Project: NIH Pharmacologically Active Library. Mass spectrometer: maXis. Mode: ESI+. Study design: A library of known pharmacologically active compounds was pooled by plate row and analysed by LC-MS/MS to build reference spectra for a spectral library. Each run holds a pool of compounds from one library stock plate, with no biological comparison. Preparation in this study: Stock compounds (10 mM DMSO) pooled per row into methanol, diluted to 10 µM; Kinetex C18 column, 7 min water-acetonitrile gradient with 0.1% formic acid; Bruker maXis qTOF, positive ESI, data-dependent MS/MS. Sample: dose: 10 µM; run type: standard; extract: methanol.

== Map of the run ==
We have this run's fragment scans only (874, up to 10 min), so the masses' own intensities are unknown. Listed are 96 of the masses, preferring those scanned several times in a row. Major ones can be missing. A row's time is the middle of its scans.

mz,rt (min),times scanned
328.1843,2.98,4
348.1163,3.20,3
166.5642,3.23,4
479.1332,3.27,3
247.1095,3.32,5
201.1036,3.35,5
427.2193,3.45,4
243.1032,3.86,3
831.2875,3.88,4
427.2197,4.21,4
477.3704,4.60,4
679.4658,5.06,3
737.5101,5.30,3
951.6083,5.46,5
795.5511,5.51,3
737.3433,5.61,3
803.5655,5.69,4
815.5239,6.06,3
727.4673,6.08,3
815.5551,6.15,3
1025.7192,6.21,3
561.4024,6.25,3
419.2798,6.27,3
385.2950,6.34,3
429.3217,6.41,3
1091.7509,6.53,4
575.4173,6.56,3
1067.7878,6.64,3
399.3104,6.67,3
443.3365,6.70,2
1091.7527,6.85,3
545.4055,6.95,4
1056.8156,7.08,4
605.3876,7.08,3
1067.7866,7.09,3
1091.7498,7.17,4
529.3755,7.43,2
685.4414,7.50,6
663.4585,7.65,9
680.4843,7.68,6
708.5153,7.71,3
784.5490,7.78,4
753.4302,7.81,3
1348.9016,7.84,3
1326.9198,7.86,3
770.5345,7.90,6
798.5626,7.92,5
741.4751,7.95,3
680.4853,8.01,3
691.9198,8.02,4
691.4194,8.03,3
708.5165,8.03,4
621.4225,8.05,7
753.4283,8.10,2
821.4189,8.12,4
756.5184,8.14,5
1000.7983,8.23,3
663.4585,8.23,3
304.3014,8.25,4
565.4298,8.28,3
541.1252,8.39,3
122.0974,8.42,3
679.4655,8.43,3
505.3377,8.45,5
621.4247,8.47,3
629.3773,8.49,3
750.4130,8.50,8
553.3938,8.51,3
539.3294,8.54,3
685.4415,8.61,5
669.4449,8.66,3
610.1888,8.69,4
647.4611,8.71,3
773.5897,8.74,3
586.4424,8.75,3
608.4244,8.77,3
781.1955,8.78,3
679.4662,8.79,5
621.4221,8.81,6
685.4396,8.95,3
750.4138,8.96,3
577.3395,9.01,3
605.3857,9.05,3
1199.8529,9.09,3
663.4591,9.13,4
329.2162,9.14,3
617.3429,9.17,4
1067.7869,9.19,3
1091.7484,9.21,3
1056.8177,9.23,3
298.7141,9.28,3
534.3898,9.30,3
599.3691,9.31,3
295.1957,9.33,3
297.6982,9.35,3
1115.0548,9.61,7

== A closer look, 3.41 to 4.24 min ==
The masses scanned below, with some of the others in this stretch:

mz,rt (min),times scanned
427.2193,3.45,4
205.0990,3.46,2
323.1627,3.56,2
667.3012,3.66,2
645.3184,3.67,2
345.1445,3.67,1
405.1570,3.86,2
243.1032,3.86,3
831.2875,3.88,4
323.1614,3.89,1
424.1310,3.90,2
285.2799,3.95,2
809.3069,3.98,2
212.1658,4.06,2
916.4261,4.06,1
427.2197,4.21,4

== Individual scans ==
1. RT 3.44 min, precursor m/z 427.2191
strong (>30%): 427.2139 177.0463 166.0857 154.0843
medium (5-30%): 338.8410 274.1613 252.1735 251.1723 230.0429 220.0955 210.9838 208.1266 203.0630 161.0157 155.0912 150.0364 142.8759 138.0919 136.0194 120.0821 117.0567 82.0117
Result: Best structure, with high confidence: Perospirone, O=C1C2CCCCC2C(=O)N1CCCCN1CCN(c2nsc3ccccc23)CC1 (C23H30N4O2S, [M+H]+). Likely class: Diazinanes.
Structure candidates for C23H30N4O2S [M+H]+, most likely first:
- Perospirone, O=C1C2CCCCC2C(=O)N1CCCCN1CCN(c2nsc3ccccc23)CC1, p=100%
- something else, p=0%

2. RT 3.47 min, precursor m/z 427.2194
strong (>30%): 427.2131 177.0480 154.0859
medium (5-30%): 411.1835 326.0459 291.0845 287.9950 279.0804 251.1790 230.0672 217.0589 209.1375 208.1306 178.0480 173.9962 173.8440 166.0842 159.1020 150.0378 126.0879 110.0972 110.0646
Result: Best structure, with high confidence: Perospirone, O=C1C2CCCCC2C(=O)N1CCCCN1CCN(c2nsc3ccccc23)CC1 (C23H30N4O2S, [M+H]+). Likely class: Diazinanes.
Structure candidates for C23H30N4O2S [M+H]+, most likely first:
- Perospirone, O=C1C2CCCCC2C(=O)N1CCCCN1CCN(c2nsc3ccccc23)CC1, p=100%
- something else, p=0%

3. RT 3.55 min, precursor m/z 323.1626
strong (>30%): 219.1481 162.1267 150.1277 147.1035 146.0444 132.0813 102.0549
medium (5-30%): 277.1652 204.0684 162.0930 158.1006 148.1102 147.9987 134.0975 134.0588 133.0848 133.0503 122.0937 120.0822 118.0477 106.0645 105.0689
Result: Best structure, with high confidence: Etifenin, CCc1cccc(CC)c1NC(=O)CN(CC(=O)O)CC(=O)O (C16H22N2O5, [M+H]+).
Structure candidates for C16H22N2O5 [M+H]+, most likely first:
- Etifenin, CCc1cccc(CC)c1NC(=O)CN(CC(=O)O)CC(=O)O, p=94%
- something else, p=6%

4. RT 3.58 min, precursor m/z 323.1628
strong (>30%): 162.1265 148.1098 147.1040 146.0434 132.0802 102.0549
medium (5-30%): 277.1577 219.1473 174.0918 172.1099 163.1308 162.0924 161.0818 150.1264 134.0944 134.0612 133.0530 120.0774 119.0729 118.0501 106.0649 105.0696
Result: Best structure, with high confidence: Etifenin, CCc1cccc(CC)c1NC(=O)CN(CC(=O)O)CC(=O)O (C16H22N2O5, [M+H]+).
Structure candidates for C16H22N2O5 [M+H]+, most likely first:
- Etifenin, CCc1cccc(CC)c1NC(=O)CN(CC(=O)O)CC(=O)O, p=96%
- something else, p=4%

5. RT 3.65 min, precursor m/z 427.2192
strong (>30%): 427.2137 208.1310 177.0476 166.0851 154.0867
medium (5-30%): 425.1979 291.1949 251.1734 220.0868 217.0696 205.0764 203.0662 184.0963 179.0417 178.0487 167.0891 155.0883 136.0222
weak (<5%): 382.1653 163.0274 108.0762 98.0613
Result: Best structure, with high confidence: Perospirone, O=C1C2CCCCC2C(=O)N1CCCCN1CCN(c2nsc3ccccc23)CC1 (C23H30N4O2S, [M+H]+). Likely class: Diazinanes.
Structure candidates for C23H30N4O2S [M+H]+, most likely first:
- Perospirone, O=C1C2CCCCC2C(=O)N1CCCCN1CCN(c2nsc3ccccc23)CC1, p=100%
- something else, p=0%

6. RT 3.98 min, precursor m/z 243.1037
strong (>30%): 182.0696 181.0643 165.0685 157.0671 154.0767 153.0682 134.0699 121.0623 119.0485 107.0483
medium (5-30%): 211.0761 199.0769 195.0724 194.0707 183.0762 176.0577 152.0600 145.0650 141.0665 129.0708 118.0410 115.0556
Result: Ion formula C15H15O3+; adduct and structure open.
Structure candidates for C15H14O3 [M+H]+, most likely first:
- Pinostilbene, COc1cc(O)cc(C=Cc2ccc(O)cc2)c1, p=10%
- 3-[(E)-2-(3-hydroxyphenyl)ethenyl]-5-methoxyphenol, COc1cc(O)cc(C=Cc2cccc(O)c2)c1, p=6%
- 4-[(E)-2-(4-methoxyphenyl)ethenyl]benzene-1,2-diol, COc1ccc(C=Cc2ccc(O)c(O)c2)cc1, p=3%
- something else, p=81%

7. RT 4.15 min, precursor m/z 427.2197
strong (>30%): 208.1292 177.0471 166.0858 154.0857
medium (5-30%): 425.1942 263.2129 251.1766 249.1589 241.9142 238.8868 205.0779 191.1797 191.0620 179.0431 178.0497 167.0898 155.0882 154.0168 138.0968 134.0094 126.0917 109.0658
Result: Best structure, with high confidence: Perospirone, O=C1C2CCCCC2C(=O)N1CCCCN1CCN(c2nsc3ccccc23)CC1 (C23H30N4O2S, [M+H]+). Likely class: Diazinanes.
Structure candidates for C23H30N4O2S [M+H]+, most likely first:
- Perospirone, O=C1C2CCCCC2C(=O)N1CCCCN1CCN(c2nsc3ccccc23)CC1, p=100%
- something else, p=0%

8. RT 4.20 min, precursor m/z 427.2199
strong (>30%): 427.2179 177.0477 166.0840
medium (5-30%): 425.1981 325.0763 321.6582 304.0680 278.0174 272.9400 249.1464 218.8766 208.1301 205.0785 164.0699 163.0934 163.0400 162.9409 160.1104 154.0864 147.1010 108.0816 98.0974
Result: Best structure, with high confidence: Perospirone, O=C1C2CCCCC2C(=O)N1CCCCN1CCN(c2nsc3ccccc23)CC1 (C23H30N4O2S, [M+H]+). Likely class: Diazinanes.
Structure candidates for C23H30N4O2S [M+H]+, most likely first:
- Perospirone, O=C1C2CCCCC2C(=O)N1CCCCN1CCN(c2nsc3ccccc23)CC1, p=100%
- something else, p=0%

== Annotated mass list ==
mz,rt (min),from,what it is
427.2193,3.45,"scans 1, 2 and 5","Perospirone, C23H30N4O2S [M+H]+"
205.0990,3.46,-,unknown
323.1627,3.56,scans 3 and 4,"Etifenin, C16H22N2O5 [M+H]+"
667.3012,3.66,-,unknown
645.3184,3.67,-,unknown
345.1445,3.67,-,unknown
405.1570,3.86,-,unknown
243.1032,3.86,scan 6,C15H15O3+
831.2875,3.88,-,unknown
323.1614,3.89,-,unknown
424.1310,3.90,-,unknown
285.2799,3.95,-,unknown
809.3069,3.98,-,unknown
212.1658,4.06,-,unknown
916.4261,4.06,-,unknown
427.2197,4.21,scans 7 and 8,"Perospirone, C23H30N4O2S [M+H]+"